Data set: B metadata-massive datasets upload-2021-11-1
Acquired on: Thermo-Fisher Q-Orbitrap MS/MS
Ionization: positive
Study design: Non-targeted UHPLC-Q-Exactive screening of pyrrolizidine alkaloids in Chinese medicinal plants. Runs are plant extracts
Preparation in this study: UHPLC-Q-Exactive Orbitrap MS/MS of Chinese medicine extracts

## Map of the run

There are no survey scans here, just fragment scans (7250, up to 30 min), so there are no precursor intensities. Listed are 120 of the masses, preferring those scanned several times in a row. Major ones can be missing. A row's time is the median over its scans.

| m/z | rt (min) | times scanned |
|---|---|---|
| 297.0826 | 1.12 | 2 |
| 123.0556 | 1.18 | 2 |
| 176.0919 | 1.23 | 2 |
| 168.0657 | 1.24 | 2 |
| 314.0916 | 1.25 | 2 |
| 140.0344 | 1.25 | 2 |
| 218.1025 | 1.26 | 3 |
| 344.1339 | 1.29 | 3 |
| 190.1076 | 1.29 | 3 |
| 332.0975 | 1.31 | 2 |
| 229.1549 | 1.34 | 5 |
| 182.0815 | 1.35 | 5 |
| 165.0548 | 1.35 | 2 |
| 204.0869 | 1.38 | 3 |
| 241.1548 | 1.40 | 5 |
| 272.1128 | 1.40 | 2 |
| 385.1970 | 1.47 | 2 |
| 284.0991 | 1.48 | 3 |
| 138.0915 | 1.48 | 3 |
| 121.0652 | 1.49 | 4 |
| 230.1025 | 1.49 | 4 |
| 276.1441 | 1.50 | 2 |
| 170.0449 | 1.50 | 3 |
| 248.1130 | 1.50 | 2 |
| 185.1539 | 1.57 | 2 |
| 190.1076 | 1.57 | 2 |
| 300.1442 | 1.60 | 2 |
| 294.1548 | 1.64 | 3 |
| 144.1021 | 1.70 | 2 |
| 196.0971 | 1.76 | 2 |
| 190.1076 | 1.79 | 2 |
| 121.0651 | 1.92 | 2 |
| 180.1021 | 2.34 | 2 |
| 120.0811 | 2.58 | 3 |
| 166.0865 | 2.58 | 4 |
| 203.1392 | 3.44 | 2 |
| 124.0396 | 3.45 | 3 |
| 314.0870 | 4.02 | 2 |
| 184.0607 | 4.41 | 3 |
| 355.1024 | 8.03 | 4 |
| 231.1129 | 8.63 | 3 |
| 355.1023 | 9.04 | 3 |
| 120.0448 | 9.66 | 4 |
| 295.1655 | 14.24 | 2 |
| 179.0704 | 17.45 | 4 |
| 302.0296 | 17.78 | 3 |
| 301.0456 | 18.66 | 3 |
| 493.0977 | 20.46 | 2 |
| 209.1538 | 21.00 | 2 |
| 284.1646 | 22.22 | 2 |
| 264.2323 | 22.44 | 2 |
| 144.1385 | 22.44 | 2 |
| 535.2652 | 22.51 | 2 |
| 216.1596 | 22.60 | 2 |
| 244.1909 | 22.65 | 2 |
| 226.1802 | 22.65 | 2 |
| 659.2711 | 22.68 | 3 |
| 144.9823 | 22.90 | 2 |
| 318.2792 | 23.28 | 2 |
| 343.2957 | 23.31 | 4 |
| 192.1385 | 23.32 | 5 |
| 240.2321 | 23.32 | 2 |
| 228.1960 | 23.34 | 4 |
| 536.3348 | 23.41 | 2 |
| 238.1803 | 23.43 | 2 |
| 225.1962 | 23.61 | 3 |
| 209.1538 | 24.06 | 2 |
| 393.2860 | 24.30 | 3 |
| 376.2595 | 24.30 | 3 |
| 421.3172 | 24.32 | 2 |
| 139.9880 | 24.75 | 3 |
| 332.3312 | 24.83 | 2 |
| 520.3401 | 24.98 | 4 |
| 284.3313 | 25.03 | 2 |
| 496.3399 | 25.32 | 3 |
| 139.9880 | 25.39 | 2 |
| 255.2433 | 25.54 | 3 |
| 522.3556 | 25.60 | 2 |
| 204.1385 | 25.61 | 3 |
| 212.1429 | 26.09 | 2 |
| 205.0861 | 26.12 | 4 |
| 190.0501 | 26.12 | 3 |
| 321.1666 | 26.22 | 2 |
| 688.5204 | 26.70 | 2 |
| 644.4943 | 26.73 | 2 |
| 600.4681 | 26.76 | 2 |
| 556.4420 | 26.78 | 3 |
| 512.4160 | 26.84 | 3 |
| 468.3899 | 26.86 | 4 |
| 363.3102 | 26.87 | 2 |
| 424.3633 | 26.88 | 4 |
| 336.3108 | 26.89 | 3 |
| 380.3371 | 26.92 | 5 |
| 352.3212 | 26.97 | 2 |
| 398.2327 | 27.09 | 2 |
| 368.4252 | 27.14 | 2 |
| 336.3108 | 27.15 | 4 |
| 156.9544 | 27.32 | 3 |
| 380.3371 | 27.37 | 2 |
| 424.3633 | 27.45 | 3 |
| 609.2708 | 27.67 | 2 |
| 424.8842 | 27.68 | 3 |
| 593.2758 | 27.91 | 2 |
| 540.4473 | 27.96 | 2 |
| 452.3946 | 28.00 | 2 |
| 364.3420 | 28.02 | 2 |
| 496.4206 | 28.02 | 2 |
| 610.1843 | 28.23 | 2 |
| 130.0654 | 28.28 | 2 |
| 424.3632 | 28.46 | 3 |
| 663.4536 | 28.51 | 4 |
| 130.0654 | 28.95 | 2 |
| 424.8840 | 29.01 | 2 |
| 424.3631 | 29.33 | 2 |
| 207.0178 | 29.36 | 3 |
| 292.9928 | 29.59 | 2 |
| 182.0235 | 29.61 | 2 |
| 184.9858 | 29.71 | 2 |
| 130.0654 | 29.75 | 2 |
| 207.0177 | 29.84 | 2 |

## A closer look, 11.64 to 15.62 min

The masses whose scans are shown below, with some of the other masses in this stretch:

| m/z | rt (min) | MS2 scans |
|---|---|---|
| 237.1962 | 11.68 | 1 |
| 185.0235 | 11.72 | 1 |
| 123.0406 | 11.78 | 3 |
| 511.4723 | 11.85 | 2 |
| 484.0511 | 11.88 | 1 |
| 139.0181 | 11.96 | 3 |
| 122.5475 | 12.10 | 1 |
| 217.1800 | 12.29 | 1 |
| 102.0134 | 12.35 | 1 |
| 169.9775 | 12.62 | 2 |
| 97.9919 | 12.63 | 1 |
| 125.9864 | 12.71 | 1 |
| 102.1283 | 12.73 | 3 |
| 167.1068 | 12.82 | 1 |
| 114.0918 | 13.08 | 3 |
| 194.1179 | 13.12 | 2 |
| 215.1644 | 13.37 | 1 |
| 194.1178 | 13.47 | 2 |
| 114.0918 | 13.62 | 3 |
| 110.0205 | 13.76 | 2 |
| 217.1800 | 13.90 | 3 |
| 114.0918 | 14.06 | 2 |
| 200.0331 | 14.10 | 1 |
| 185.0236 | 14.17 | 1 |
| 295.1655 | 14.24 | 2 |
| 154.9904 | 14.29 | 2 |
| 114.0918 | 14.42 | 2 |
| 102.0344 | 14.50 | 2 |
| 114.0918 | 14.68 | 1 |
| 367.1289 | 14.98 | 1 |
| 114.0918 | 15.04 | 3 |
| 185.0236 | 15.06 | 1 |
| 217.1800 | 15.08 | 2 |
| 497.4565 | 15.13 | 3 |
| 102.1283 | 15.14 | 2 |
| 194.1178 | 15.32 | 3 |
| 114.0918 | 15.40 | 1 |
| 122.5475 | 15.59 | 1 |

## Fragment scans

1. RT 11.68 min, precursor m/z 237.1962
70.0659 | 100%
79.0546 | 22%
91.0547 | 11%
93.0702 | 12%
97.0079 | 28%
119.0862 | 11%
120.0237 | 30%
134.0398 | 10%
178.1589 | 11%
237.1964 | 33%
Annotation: Fragment formulas: 119.0862 C9H11+, 93.0702 C7H9+, 79.0546 C6H7+, 70.0659 C4H8N+. Tentative composition C14H25N2O+. (p = 0.54)

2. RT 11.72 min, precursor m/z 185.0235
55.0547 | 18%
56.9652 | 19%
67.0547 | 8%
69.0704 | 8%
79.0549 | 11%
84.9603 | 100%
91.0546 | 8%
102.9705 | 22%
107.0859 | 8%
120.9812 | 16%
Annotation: Unassigned.

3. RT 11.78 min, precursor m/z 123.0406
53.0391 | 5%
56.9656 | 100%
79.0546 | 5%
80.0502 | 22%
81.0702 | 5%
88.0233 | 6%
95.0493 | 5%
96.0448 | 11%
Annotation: Low-mass fragments fit 53.0391 C4H5+.

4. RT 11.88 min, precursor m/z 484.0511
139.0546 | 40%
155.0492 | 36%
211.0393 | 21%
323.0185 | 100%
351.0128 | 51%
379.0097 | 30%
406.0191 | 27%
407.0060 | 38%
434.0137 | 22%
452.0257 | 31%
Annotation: Precursor loses CH4O to 452.0257.

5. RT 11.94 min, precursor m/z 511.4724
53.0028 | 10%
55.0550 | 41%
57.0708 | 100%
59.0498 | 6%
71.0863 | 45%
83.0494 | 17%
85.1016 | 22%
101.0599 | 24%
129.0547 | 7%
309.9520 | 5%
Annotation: Fragment formulas: 101.0599 C5H9O2+, 85.1016 C6H13+, 83.0494 C5H7O+, 71.0863 C5H11+, 57.0708 C4H9+, 55.0550 C4H7+. Tentative composition C32H63O4+. (p = 0.75) Likely class: Fatty Acyls.

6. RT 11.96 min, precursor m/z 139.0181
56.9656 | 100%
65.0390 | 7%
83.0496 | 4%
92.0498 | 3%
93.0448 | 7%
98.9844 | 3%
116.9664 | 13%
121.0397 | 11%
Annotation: Low-mass fragments fit 93.0448 C5H5N2+, 65.0390 C5H5+.

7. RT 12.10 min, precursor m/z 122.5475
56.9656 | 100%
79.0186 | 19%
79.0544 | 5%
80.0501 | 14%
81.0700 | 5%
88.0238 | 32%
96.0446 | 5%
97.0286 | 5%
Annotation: No annotation.

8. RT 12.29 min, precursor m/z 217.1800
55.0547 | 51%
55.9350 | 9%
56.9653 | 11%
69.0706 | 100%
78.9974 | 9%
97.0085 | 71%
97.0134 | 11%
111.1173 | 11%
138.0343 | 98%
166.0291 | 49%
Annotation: Assigned product ions: 69.0706 C5H9+, 55.0547 C4H7+. Ion C12H25O3+, likely [M+H]+ of C12H24O3; structure open. Some main peaks are unassigned, so the spectrum may be mixed.

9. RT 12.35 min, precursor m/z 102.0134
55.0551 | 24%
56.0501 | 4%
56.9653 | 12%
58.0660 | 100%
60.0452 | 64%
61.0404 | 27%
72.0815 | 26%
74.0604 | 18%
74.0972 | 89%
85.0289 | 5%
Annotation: Unknown.

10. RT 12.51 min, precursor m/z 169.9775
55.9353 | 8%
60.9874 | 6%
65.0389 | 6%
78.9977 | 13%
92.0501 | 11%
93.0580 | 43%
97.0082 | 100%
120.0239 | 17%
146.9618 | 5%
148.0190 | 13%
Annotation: Unknown.

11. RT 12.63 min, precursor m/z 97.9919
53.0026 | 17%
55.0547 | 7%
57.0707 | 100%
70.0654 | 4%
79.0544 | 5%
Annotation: No confident match or formula.

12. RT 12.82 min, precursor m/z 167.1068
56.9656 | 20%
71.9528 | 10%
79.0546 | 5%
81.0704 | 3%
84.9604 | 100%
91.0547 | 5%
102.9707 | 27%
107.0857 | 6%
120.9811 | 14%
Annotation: Tentative composition C10H15O2+. Another ion of the same compound would help confirm this. Some main peaks are unassigned, so the spectrum may be mixed.

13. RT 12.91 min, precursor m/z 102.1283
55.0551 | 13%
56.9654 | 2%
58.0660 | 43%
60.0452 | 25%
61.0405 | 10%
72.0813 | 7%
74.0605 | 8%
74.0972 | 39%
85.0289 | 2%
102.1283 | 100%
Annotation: Precursor loses C2H4 to 74.0972. Low-mass fragments fit 72.0813 C4H10N+.

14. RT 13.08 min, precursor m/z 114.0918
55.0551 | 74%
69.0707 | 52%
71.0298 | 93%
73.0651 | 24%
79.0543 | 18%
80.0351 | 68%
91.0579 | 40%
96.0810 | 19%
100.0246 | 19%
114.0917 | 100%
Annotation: Precursor loses H2O to 96.0810, H2O + NH3 to 79.0543, CH3NO to 69.0707. Assigned product ions: 96.0810 C6H10N+, 79.0543 C6H7+, 73.0651 C4H9O+, 69.0707 C5H9+, 55.0551 C4H7+. The ion is C6H12NO+.

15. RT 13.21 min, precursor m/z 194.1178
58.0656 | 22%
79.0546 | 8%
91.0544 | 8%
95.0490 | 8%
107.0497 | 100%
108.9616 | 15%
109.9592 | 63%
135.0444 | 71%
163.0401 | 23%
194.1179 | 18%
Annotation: Ion C11H16NO2+, likely [M+H]+ of C11H15NO2; structure open. (p = 0.93)

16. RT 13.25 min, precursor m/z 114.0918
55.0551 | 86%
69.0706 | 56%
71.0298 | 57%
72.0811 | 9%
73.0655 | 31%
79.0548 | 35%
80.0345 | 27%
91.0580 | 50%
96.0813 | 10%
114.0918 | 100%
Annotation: Peaks explained: 96.0813 C6H10N+, 79.0548 C6H7+, 73.0655 C4H9O+, 72.0811 C4H10N+, 69.0706 C5H9+, 55.0551 C4H7+. The ion is C6H12NO+. (p = 0.99)

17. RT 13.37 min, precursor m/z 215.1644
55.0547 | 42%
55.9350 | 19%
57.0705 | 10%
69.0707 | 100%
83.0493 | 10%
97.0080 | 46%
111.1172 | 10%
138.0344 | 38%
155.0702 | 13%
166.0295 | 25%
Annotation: Assigned ions: 111.1172 C8H15+, 83.0493 C5H7O+, 69.0707 C5H9+, 57.0705 C4H9+, 55.0547 C4H7+. The ion is C12H23O3+. (p = 0.98)

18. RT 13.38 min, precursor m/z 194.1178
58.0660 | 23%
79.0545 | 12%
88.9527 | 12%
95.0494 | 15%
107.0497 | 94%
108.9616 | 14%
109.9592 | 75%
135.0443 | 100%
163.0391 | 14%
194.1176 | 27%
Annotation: Fragments: 135.0443 C8H7O2+, 107.0497 C7H7O+, 58.0660 C3H8N+. Ion C11H16NO2+, likely [M+H]+ of C11H15NO2; structure open. (p = 0.95)

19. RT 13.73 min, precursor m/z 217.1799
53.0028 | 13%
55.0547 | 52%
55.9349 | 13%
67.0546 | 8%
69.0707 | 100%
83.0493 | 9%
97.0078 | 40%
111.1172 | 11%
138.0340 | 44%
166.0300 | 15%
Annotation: Peaks explained: 111.1172 C8H15+, 69.0707 C5H9+, 55.0547 C4H7+, 53.0028 C3HO+. Ion C12H25O3+, likely [M+H]+ of C12H24O3; structure open. (p = 0.95).
Chance of each structure for C12H24O3 [M+H]+: CC(C)C(=O)OCC(C)(C)C(O)C(C)C (0.07) | (1-hydroxy-2,2,4-trimethylpentan-3-yl) 2-methylpropanoate, CC(C)C(=O)OC(C(C)C)C(C)(C)CO (0.04) | something else (0.89)

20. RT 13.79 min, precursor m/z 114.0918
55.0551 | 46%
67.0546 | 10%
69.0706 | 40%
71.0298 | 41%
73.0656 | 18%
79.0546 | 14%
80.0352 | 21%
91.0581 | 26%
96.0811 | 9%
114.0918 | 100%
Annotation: Assigned product ions: 73.0656 C4H9O+, 69.0706 C5H9+, 55.0551 C4H7+. The ion is C6H12NO+. (p = 0.99)

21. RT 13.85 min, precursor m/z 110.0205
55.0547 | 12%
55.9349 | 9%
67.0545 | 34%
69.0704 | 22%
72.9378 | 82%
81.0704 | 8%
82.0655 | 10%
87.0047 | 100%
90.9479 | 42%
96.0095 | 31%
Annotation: Likely inorganic or metal-containing ion. (p = 0.80)

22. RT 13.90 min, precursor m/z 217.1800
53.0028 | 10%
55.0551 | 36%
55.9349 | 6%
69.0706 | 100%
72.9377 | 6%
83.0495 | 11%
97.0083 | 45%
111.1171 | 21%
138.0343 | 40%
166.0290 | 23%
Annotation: Assigned product ions: 111.1171 C8H15+, 69.0706 C5H9+, 55.0551 C4H7+. Ion C12H25O3+, likely [M+H]+ of C12H24O3; structure open. (p = 0.95).
Chance of each structure for C12H24O3 [M+H]+: CC(C)C(=O)OCC(C)(C)C(O)C(C)C (0.07) | (1-hydroxy-2,2,4-trimethylpentan-3-yl) 2-methylpropanoate, CC(C)C(=O)OC(C(C)C)C(C)(C)CO (0.04) | something else (0.89)

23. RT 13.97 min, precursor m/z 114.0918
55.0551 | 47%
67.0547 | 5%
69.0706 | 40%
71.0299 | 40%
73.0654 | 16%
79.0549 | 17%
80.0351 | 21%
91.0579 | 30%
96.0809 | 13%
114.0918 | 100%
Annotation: Fragment formulas: 69.0706 C5H9+, 55.0551 C4H7+. The ion is C6H12NO+. (p = 0.99)

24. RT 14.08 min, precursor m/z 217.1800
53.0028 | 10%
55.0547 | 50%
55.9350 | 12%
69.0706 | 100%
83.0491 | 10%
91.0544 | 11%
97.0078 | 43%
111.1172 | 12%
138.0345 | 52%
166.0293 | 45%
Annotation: Assigned ions: 69.0706 C5H9+, 55.0547 C4H7+. Ion C12H25O3+, likely [M+H]+ of C12H24O3; structure open. (p = 0.95).
Chance of each structure for C12H24O3 [M+H]+: CC(C)C(=O)OCC(C)(C)C(O)C(C)C (0.07) | (1-hydroxy-2,2,4-trimethylpentan-3-yl) 2-methylpropanoate, CC(C)C(=O)OC(C(C)C)C(C)(C)CO (0.04) | something else (0.89)

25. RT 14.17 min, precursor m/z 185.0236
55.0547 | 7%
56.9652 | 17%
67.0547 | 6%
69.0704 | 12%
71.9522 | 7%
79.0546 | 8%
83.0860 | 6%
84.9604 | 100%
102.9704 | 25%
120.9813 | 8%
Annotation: Not annotated.

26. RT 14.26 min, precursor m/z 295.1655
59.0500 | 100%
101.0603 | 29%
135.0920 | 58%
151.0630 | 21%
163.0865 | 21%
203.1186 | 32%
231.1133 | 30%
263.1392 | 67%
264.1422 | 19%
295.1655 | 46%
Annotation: Precursor loses CH4O to 263.1392. Low-mass fragments fit 163.0865 C9H11N2O+, 135.0920 C8H11N2+, 101.0603 C5H9O2+.

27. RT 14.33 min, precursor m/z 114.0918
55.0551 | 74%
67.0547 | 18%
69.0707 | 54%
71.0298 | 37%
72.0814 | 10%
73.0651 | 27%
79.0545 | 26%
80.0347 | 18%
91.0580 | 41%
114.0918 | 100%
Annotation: The ion is C6H12NO+. (p = 0.99)

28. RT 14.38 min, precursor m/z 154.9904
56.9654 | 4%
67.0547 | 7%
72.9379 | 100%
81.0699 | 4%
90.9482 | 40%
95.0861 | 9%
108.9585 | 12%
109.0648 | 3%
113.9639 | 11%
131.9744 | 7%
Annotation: Likely iron adduct ion: FeC4H7N2O+. (p = 0.97)

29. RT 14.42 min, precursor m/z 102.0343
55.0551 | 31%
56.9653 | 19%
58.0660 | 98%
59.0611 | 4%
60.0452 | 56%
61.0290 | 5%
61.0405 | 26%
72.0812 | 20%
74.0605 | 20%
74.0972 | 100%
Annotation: No confident match or formula.

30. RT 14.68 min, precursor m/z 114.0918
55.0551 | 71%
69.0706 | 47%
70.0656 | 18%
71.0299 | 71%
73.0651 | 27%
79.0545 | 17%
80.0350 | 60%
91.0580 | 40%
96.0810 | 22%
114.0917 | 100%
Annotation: Assigned product ions: 73.0651 C4H9O+, 69.0706 C5H9+, 55.0551 C4H7+. The ion is C6H12NO+. (p = 0.99)

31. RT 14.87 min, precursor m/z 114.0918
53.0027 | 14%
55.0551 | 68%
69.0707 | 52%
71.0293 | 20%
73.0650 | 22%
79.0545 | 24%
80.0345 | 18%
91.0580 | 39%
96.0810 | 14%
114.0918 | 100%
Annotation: Fragments: 69.0707 C5H9+, 55.0551 C4H7+. The ion is C6H12NO+. (p = 0.99)

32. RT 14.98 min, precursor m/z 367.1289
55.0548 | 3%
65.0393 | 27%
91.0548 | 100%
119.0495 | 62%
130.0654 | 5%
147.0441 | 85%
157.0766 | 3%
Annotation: Peaks explained: 147.0441 C9H7O2+, 119.0495 C8H7O+, 91.0548 C7H7+. Ion C20H19N2O5+, likely [M+H]+ of C20H18N2O5; structure open. (p = 0.93).
Chance of each structure for C20H18N2O5 [M+H]+: O=C(O)C1CC2(O)c3ccccc3NC2N1C(=O)C=Cc1ccc(O)cc1 (in silico) (0.09) | O=C(C=Cc1ccc(O)cc1)NC(Cc1c[nH]c2ccc(O)cc12)C(=O)O (0.08) | something else (0.83)

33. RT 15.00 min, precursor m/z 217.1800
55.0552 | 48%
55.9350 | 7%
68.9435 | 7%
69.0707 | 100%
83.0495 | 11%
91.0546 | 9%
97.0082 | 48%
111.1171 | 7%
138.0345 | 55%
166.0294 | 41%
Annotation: Fragments: 83.0495 C5H7O+, 69.0707 C5H9+, 55.0552 C4H7+. Ion C12H25O3+, likely [M+H]+ of C12H24O3; structure open. (p = 0.95).
Chance of each structure for C12H24O3 [M+H]+: CC(C)C(=O)OCC(C)(C)C(O)C(C)C (0.07) | (1-hydroxy-2,2,4-trimethylpentan-3-yl) 2-methylpropanoate, CC(C)C(=O)OC(C(C)C)C(C)(C)CO (0.04) | something else (0.89)

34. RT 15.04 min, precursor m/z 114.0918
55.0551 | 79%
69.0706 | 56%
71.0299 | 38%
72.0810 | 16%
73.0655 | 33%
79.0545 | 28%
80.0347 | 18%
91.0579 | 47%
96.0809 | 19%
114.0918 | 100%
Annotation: Fragments: 69.0706 C5H9+, 55.0551 C4H7+. The ion is C6H12NO+. (p = 0.99)

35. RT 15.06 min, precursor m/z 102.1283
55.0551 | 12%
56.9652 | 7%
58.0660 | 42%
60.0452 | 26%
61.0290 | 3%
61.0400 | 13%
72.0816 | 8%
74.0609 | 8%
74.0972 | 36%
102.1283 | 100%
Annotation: Precursor loses C2H4 to 74.0972.

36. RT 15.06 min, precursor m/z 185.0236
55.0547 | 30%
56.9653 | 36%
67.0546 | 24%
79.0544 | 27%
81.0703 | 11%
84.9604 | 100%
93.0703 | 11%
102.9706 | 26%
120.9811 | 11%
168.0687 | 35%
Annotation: No confident match or formula.

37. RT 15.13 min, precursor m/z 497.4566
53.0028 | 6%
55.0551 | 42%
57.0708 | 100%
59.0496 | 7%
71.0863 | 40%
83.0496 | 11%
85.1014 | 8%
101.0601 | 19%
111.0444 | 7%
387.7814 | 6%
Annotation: Fragment formulas: 101.0601 C5H9O2+, 71.0863 C5H11+, 57.0708 C4H9+, 55.0551 C4H7+. Tentative composition C31H61O4+. (p = 0.81)

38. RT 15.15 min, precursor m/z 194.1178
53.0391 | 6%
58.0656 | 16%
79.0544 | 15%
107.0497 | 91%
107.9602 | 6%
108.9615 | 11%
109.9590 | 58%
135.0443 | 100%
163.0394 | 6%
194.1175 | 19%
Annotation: Fragments: 135.0443 C8H7O2+, 107.0497 C7H7O+, 58.0656 C3H8N+. Ion C11H16NO2+, likely [M+H]+ of C11H15NO2; structure open. (p = 0.94)

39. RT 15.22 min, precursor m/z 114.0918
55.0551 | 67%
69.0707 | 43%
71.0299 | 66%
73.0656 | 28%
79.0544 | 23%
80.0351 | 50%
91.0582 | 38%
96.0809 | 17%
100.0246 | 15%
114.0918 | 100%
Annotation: Fragment formulas: 79.0544 C6H7+, 73.0656 C4H9O+, 69.0707 C5H9+, 55.0551 C4H7+. The ion is C6H12NO+. (p = 0.99)

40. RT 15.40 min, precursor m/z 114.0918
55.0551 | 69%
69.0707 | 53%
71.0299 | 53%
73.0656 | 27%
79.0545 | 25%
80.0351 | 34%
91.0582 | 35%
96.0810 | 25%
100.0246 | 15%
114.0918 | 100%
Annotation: Fragment formulas: 96.0810 C6H10N+, 79.0545 C6H7+, 73.0656 C4H9O+, 69.0707 C5H9+, 55.0551 C4H7+. The ion is C6H12NO+. (p = 0.99)

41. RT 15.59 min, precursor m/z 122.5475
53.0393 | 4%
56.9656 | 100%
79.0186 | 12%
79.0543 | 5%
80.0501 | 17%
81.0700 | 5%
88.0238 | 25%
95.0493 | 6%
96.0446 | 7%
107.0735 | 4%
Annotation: Unknown.

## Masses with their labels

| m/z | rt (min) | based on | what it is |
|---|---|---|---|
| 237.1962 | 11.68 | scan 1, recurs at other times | tentatively C14H25N2O+ (perhaps background, or a peak's tail) |
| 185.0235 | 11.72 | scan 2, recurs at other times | unassigned (perhaps background, or a peak's tail) |
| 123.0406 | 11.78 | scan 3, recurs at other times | unassigned (perhaps background, or a peak's tail) |
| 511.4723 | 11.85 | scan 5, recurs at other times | tentatively C32H63O4+ (perhaps background, or a peak's tail) |
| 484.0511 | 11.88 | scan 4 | unassigned |
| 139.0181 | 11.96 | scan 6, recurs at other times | unassigned (perhaps background, or a peak's tail) |
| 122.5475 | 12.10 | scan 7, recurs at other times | unassigned (perhaps background, or a peak's tail) |
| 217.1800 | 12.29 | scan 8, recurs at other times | probably C12H24O3 [M+H]+ (the spectrum may be mixed) (perhaps background, or a peak's tail) |
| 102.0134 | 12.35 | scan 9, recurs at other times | unassigned (perhaps background, or a peak's tail) |
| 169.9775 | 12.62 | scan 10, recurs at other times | unassigned (perhaps background, or a peak's tail) |
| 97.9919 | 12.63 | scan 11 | unassigned |
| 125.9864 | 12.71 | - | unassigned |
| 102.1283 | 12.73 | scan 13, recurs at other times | unassigned (perhaps background, or a peak's tail) |
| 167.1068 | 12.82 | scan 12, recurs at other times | tentatively C10H15O2+ (the spectrum may be mixed) (perhaps background, or a peak's tail) |
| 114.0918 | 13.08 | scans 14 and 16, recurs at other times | probably C6H12NO+ (perhaps background, or a peak's tail) |
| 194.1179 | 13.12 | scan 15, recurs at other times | probably C11H15NO2 [M+H]+ (perhaps background, or a peak's tail) |
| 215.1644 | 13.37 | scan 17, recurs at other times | C12H23O3+ (perhaps background, or a peak's tail) |
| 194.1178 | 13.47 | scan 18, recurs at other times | probably C11H15NO2 [M+H]+ (perhaps background, or a peak's tail) |
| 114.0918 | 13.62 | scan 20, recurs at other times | C6H12NO+ (perhaps background, or a peak's tail) |
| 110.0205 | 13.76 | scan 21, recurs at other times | probably an inorganic or metal-containing ion (perhaps background, or a peak's tail) |
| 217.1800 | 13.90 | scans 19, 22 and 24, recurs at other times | probably C12H24O3 [M+H]+ (perhaps background, or a peak's tail) |
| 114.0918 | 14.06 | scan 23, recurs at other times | C6H12NO+ (perhaps background, or a peak's tail) |
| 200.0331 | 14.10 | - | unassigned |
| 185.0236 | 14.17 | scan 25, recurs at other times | unassigned (perhaps background, or a peak's tail) |
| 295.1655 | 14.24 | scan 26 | unassigned |
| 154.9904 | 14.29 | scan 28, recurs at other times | probably an iron adduct ion (perhaps background, or a peak's tail) |
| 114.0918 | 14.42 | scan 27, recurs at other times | C6H12NO+ (perhaps background, or a peak's tail) |
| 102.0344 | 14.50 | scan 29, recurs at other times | unassigned (perhaps background, or a peak's tail) |
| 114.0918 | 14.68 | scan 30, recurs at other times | C6H12NO+ (perhaps background, or a peak's tail) |
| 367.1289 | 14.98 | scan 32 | probably C20H18N2O5 [M+H]+ |
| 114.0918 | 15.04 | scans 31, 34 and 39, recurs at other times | C6H12NO+ (perhaps background, or a peak's tail) |
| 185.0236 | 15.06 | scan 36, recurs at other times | unassigned (perhaps background, or a peak's tail) |
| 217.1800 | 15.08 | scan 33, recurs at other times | probably C12H24O3 [M+H]+ (perhaps background, or a peak's tail) |
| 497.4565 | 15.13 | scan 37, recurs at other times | tentatively C31H61O4+ (perhaps background, or a peak's tail) |
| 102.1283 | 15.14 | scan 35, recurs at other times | unassigned (perhaps background, or a peak's tail) |
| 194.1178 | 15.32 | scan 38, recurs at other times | probably C11H15NO2 [M+H]+ (perhaps background, or a peak's tail) |
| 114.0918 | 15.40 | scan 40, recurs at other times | C6H12NO+ (perhaps background, or a peak's tail) |
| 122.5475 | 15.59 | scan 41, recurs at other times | unassigned (perhaps background, or a peak's tail) |